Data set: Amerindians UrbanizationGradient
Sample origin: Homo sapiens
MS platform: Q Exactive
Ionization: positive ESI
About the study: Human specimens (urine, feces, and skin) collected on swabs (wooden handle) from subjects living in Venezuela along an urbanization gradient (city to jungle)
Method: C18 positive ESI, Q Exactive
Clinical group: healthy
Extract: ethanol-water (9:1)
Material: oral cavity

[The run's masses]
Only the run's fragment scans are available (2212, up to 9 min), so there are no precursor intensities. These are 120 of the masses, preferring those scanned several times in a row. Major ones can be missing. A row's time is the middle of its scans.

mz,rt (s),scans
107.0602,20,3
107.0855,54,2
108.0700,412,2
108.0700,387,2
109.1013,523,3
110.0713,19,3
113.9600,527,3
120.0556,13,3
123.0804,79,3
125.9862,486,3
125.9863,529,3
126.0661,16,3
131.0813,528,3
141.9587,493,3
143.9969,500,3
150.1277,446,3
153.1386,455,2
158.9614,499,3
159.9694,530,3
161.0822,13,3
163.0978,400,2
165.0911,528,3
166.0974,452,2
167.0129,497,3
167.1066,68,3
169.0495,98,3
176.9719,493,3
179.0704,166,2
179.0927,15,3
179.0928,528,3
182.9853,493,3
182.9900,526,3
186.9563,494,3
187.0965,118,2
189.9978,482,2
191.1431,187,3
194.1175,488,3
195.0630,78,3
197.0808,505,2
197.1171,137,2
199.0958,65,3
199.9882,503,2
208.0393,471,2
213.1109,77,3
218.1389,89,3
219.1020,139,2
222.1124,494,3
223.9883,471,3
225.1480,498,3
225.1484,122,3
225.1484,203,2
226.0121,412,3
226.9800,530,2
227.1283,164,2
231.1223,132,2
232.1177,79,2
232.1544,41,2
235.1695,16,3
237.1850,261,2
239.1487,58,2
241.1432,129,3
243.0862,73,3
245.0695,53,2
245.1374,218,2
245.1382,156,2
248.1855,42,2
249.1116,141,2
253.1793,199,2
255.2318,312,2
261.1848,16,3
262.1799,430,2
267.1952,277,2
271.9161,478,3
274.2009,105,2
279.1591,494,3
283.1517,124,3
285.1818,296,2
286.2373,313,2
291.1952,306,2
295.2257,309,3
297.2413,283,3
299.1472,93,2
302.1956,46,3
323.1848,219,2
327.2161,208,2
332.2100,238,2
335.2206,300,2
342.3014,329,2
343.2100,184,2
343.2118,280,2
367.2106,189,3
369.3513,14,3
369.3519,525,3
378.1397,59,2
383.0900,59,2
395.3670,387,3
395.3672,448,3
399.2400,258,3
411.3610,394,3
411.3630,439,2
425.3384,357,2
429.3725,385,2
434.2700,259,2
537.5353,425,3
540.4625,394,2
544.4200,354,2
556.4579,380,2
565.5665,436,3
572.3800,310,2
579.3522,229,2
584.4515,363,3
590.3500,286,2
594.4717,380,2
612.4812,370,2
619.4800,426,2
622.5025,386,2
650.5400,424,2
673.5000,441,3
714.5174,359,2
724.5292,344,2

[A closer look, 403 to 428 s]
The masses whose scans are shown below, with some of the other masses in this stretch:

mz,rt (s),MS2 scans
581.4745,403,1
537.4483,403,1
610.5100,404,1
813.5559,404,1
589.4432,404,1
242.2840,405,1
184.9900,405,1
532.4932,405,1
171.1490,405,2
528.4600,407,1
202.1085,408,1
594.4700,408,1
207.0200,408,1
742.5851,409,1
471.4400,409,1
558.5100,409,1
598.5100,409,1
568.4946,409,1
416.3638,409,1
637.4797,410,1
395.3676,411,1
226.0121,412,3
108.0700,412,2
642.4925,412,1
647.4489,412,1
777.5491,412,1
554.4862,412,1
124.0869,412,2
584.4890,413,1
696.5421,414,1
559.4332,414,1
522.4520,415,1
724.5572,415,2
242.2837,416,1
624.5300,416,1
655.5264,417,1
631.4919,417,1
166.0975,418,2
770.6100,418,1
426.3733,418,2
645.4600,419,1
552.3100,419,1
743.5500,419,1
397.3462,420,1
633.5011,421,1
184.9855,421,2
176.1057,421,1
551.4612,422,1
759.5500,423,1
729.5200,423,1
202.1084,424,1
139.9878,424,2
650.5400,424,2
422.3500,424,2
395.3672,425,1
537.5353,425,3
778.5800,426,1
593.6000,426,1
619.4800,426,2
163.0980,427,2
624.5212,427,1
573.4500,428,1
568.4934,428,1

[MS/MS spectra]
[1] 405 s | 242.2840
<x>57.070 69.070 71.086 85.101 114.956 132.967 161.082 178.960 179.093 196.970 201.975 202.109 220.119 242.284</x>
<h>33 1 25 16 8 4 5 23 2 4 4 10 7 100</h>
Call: The ion is C16H36N+. (p = 1.00). Class: Organonitrogen compounds.
Peaks: 242.284 = C16H36N+ (precursor); 85.101 = C6H13+; 71.086 = C5H11+; 57.070 = C4H9+

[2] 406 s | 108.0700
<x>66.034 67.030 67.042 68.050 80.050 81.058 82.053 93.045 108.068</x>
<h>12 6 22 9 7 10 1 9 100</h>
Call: Low-mass fragments fit 93.045 C5H5N2+, 80.050 C5H6N+, 68.050 C4H6N+, 67.030 C3H3N2+, 66.034 C4H4N+.

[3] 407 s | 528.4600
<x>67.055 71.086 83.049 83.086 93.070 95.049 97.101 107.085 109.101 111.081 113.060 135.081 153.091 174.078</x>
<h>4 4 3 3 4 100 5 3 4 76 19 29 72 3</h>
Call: Low-mass fragments fit 113.060 C6H9O2+, 111.081 C7H11O+, 97.101 C7H13+, 95.049 C6H7O+. Tentative formulas, best first: C31H62NO5+, score 0.42.

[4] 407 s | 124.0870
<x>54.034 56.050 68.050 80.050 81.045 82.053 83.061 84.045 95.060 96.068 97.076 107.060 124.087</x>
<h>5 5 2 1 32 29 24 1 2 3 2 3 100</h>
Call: The ion is C6H10N3+. (p = 1.00).
Peaks: 124.087 = C6H10N3+ (precursor); 107.060 = C6H7N2+ (loss of NH3); 97.076 = C5H9N2+ (loss of HCN); 95.060 = C5H7N2+ (loss of CH3N); 83.061 = C4H7N2+ (loss of C2H3N); 81.045 = C4H5N2+ (loss of C2H5N); 68.050 = C4H6N+ (loss of C2H4N2); 56.050 = C3H6N+ (loss of C3H4N2); 54.034 = C3H4N+ (loss of C3H6N2)

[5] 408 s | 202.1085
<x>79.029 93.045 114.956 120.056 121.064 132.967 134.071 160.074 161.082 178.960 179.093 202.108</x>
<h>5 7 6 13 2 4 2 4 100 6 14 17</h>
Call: The ion is C10H12N5+. (p = 1.00).
Peaks: 202.108 = C10H12N5+ (precursor); 161.082 = C8H9N4+ (loss of C2H3N); 120.056 = C6H6N3+ (loss of C4H6N2); 93.045 = C5H5N2+; 79.029 = C4H3N2+

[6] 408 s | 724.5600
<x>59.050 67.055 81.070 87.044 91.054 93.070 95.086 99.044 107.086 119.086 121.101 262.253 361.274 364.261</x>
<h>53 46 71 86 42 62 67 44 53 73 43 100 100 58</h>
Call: Low-mass fragments fit 119.086 C9H11+, 107.086 C8H11+, 99.044 C5H7O2+, 95.086 C7H11+, 93.070 C7H9+, 91.054 C7H7+, 87.044 C4H7O2+, 81.070 C6H9+, 67.055 C5H7+, 59.050 C3H7O+. Commonly read as 91.054 (benzyl or tropylium), though other structures fit.

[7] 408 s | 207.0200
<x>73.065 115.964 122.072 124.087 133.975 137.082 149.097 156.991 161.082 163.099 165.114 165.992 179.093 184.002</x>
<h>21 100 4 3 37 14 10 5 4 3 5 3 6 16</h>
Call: Unassigned.

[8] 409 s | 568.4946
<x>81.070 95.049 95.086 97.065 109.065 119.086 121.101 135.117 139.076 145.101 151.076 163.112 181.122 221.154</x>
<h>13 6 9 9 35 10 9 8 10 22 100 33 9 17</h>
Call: Tentative formulas, best first: C34H66NO5+, score 0.89. Top candidate: [M+NH4]+ of C34H62O5. Under C34H66NO5+: fragments: 221.154 C14H21O2+, 181.122 C11H17O2+, 163.112 C11H15O+, 151.076 C9H11O2+, 145.101 C11H13+, 139.076 C8H11O2+, 135.117 C10H15+, 119.086 C9H11+, 109.065 C7H9O+, 97.065 C6H9O+, 95.086 C7H11+, 95.049 C6H7O+, 81.070 C6H9+.

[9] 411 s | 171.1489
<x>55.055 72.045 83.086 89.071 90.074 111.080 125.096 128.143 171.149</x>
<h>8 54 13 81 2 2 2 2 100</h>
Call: Likely formula C9H18N2O ([M+H]+, ion C9H19N2O+). (p = 0.90).
Chance of each structure for C9H18N2O [M+H]+: 3-Cyclohexyl-1,1-dimethylurea, CN(C)C(=O)NC1CCCCC1: 28%; something else: 72%
Peaks: 171.149 = C9H19N2O+ (precursor); 89.071 = C3H9N2O+ (loss of C6H10); 83.086 = C6H11+ (loss of C3H8N2O); 72.045 = C3H6NO+ (loss of C6H13N); 55.055 = C4H7+

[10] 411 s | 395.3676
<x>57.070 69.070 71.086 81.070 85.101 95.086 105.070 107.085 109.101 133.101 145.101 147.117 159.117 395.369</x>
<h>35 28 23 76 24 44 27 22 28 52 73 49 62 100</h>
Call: Likely formula C29H50O2 ([M+H-2H2O]+, ion C29H47+). (p = 0.86). Class: Steroids and steroid derivatives.
Peaks: 395.369 = C29H47+ (precursor); 159.117 = C12H15+; 147.117 = C11H15+; 145.101 = C11H13+; 109.101 = C8H13+; 107.085 = C8H11+; 105.070 = C8H9+; 95.086 = C7H11+; 85.101 = C6H13+; 81.070 = C6H9+; 71.086 = C5H11+; 69.070 = C5H9+; 57.070 = C4H9+

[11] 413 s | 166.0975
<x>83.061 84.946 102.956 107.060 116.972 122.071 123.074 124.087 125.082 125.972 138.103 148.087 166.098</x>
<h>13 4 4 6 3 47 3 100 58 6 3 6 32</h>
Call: Likely formula C8H11N3O ([M+H]+, ion C8H12N3O+). (p = 0.88).
Chance of each structure for C8H11N3O [M+H]+: N-[(2-methylpyrimidin-4-yl)methyl]acetamide, CC(=O)NCc1ccnc(C)n1: 5%; CC(=O)Cc1cnc(C)nc1N (in silico): 5%; Cc1ncc(CCC=O)c(N)n1 (in silico): 3%; something else: 87%
Peaks: 166.098 = C8H12N3O+ (precursor); 148.087 = C8H10N3+ (loss of H2O); 124.087 = C6H10N3+ (loss of C2H2O); 122.071 = C6H8N3+ (loss of C2H4O); 107.060 = C6H7N2+ (loss of C2H5NO); 83.061 = C4H7N2+ (loss of C4H5NO)

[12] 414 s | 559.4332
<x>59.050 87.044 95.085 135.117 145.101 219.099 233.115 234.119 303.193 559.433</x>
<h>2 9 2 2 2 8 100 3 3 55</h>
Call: Ion formula probably C33H60NaO5+. This ion alone may not settle the call. (p = 0.67).
Peaks: 559.433 = C33H60NaO5+ (precursor); 233.115 = C12H18NaO3+; 219.099 = C11H16NaO3+; 87.044 = C4H7O2+

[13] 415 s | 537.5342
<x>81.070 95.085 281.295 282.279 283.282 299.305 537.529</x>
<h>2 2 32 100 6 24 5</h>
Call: [M+H]+ of C34H68N2O2; a weak lead is N-[2-(hexadecanoylamino)ethyl]hexadecanamide, CCCCCCCCCCCCCCCC(=O)NCCNC(=O)CCCCCCCCCCCCCCC or something close to it. (p = 0.68). Class: Fatty Acyls.
Peaks: 299.305 = C18H39N2O+; 282.279 = C18H36NO+; 281.295 = C18H37N2+

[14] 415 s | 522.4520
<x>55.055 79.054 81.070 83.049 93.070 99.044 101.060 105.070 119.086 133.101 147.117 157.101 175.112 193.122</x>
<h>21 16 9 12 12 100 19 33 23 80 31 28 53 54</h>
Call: Ion formula probably C32H60NO4+. This ion alone may not settle the call. (p = 0.60).
Peaks: 193.122 = C12H17O2+; 175.112 = C12H15O+; 157.101 = C12H13+; 147.117 = C11H15+; 119.086 = C9H11+; 105.070 = C8H9+; 101.060 = C5H9O2+; 99.044 = C5H7O2+; 93.070 = C7H9+; 83.049 = C5H7O+; 81.070 = C6H9+; 79.054 = C6H7+; 55.055 = C4H7+

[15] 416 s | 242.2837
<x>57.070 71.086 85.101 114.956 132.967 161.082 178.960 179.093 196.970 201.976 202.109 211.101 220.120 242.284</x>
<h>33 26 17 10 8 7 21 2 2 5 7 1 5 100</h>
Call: The ion is C16H36N+. (p = 1.00). Class: Organonitrogen compounds. Possibly formed in the source.
Peaks: 242.284 = C16H36N+ (precursor); 85.101 = C6H13+; 71.086 = C5H11+; 57.070 = C4H9+

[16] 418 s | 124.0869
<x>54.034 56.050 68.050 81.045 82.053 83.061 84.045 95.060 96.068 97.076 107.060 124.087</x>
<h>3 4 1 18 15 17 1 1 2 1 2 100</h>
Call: The ion is C6H10N3+. (p = 1.00).
Peaks: 124.087 = C6H10N3+ (precursor); 107.060 = C6H7N2+ (loss of NH3); 97.076 = C5H9N2+ (loss of HCN); 95.060 = C5H7N2+ (loss of CH3N); 83.061 = C4H7N2+ (loss of C2H3N); 81.045 = C4H5N2+ (loss of C2H5N); 68.050 = C4H6N+ (loss of C2H4N2); 56.050 = C3H6N+ (loss of C3H4N2); 54.034 = C3H4N+ (loss of C3H6N2)

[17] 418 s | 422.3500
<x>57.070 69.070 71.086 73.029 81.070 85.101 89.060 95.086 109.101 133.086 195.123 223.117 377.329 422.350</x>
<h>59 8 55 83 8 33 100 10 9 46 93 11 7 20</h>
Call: Likely formula C22H44O6 ([M+NH4]+, ion C22H48NO6+). (p = 0.93). Class: Carboxylic acids and derivatives.
Chance of each structure for C22H44O6 [M+NH4]+: CCCCCCCCCCCCCOCCOCCOCCOCCOC=O (in silico): 20%; something else: 80%
Peaks: 422.350 = C22H48NO6+ (precursor); 223.117 = C9H19O6+; 195.123 = C8H19O5+; 109.101 = C8H13+; 95.086 = C7H11+; 85.101 = C6H13+; 81.070 = C6H9+; 73.029 = C3H5O2+; 71.086 = C5H11+; 69.070 = C5H9+; 57.070 = C4H9+

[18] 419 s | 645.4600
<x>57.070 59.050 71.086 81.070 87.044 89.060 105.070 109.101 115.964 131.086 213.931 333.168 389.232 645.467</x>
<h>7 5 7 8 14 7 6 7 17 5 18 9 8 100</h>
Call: Low-mass fragments fit 131.086 C10H11+, 109.101 C8H13+, 105.070 C8H9+, 89.060 C4H9O2+, 87.044 C4H7O2+, 81.070 C6H9+, 71.086 C5H11+, 59.050 C3H7O+, 57.070 C4H9+. Commonly read as 89.060 (polyethylene glycol unit), though other structures fit.

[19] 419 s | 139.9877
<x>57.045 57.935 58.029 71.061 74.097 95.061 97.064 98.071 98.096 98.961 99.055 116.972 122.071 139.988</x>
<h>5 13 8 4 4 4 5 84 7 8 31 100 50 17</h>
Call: Likely inorganic or metal-containing ion. A better scan would help confirm this. (p = 0.78)

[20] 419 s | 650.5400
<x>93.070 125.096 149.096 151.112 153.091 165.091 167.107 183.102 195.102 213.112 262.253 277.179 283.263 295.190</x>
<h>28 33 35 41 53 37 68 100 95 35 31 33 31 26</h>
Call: Low-mass fragments fit 151.112 C10H15O+, 149.096 C10H13O+, 93.070 C7H9+.

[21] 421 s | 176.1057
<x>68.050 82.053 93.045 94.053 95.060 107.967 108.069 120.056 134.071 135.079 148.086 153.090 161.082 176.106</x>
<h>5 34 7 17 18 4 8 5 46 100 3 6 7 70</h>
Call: Low-mass fragments fit 161.082 C8H9N4+, 134.071 C7H8N3+.

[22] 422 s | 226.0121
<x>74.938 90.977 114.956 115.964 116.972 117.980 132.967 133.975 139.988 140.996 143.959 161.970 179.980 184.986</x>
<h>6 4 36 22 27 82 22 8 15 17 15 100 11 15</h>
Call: Likely inorganic or metal-containing ion. (p = 0.80)

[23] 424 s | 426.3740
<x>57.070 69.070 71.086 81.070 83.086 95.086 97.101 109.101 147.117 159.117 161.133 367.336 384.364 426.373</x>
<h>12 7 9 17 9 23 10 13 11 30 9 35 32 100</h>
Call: Ion formula probably C29H48NO+. (p = 0.76). Class: Steroids and steroid derivatives.
Chance of each structure: CC(=O)NC1CCC2(C)C(=CC=C3C2CCC2(C)C3CCC2C(C)CCCC(C)C)C1 as [M+H]+: 7%; CC(=O)NC1CC2C3CCC(C(C)CCCC(C)C)C3(C)CCC2C2(C)CCC(O)CC12O as [M+H-2H2O]+: 4%; something else: 89%
Peaks: 426.373 = C29H48NO+ (precursor); 384.364 = C27H46N+ (loss of C2H2O); 367.336 = C27H43+ (loss of C2H5NO); 161.133 = C12H17+; 159.117 = C12H15+; 147.117 = C11H15+; 109.101 = C8H13+; 97.101 = C7H13+; 95.086 = C7H11+; 83.086 = C6H11+; 81.070 = C6H9+; 71.086 = C5H11+; 69.070 = C5H9+; 57.070 = C4H9+

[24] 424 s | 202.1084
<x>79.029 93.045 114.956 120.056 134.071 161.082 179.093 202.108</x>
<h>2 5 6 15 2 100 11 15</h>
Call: The ion is C10H12N5+. (p = 1.00).
Peaks: 202.108 = C10H12N5+ (precursor); 161.082 = C8H9N4+ (loss of C2H3N); 120.056 = C6H6N3+ (loss of C4H6N2); 93.045 = C5H5N2+

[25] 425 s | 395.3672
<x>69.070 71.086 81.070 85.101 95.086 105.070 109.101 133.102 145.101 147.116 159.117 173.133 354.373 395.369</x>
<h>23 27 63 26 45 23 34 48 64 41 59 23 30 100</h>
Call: Likely formula C29H50O2 ([M+H-2H2O]+, ion C29H47+). (p = 0.85). Class: Steroids and steroid derivatives.
Peaks: 395.369 = C29H47+ (precursor); 173.133 = C13H17+; 159.117 = C12H15+; 147.116 = C11H15+; 145.101 = C11H13+; 109.101 = C8H13+; 105.070 = C8H9+; 95.086 = C7H11+; 85.101 = C6H13+; 81.070 = C6H9+; 71.086 = C5H11+; 69.070 = C5H9+

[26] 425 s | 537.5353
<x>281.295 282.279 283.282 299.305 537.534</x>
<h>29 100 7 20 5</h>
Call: [M+H]+ of C34H68N2O2; a weak lead is N-[2-(hexadecanoylamino)ethyl]hexadecanamide, CCCCCCCCCCCCCCCC(=O)NCCNC(=O)CCCCCCCCCCCCCCC or something close to it. (p = 0.68). Class: Fatty Acyls.
Peaks: 537.534 = C34H69N2O2+ (precursor); 299.305 = C18H39N2O+; 282.279 = C18H36NO+; 281.295 = C18H37N2+

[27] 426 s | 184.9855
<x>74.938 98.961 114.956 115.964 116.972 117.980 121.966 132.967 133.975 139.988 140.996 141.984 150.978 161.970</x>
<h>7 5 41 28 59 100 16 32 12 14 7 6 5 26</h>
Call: Likely inorganic or metal-containing ion. (p = 0.80)

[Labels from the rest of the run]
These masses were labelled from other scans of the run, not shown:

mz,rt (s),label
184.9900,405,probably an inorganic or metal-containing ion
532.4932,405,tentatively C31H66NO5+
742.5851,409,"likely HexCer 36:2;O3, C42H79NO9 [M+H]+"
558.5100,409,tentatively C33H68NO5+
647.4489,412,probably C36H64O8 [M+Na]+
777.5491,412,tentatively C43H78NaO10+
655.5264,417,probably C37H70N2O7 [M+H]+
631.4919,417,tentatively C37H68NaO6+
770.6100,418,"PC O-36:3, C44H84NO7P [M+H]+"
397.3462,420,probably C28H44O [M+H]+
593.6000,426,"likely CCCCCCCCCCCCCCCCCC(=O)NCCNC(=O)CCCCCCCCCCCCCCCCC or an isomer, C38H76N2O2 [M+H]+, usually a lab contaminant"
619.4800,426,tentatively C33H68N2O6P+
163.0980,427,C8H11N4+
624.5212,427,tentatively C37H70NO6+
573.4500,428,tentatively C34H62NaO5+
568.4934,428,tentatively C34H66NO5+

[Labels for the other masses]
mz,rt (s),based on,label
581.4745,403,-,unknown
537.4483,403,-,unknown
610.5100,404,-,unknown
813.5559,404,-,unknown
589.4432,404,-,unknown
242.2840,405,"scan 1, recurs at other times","C16H36N+ (perhaps background, or a peak's tail)"
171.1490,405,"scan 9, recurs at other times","probably C9H18N2O [M+H]+ (perhaps background, or a peak's tail)"
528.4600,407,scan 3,unknown
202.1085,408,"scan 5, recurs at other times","C10H12N5+ (perhaps background, or a peak's tail)"
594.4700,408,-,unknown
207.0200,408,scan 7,unknown
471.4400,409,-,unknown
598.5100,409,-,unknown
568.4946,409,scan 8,unknown
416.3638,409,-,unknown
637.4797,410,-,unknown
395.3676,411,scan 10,probably C29H50O2 [M+H-2H2O]+
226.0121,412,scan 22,probably an inorganic or metal-containing ion
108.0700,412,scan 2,unknown
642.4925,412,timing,probably [M+NH4]+ of the molecule that gives 647.4489 (C36H64O8)
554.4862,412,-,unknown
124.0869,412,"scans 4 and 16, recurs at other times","C6H10N3+ (perhaps background, or a peak's tail)"
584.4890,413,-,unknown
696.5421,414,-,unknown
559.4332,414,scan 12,tentatively C33H60NaO5+
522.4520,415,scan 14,tentatively C32H60NO4+
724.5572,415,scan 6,unknown
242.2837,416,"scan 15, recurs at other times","C16H36N+ (perhaps background, or a peak's tail)"
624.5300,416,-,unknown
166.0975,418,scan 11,probably C8H11N3O [M+H]+
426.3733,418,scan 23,tentatively C29H48NO+
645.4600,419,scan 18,unknown
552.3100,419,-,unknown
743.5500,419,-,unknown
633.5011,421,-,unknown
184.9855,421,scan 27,probably an inorganic or metal-containing ion
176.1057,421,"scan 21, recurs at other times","unknown (perhaps background, or a peak's tail)"
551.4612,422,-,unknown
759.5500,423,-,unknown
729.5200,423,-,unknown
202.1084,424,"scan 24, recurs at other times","C10H12N5+ (perhaps background, or a peak's tail)"
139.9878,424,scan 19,probably an inorganic or metal-containing ion
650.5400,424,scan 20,unknown
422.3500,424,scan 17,probably C22H44O6 [M+NH4]+
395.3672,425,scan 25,probably C29H50O2 [M+H-2H2O]+
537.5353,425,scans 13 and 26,"tentatively N-[2-(hexadecanoylamino)ethyl]hexadecanamide or an isomer, C34H68N2O2 [M+H]+, usually a lab contaminant"
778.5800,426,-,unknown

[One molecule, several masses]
- At 412 s, 2 masses probably come from one molecule, C36H64O8: 647.4489 [M+Na]+ and 642.4925 [M+NH4]+.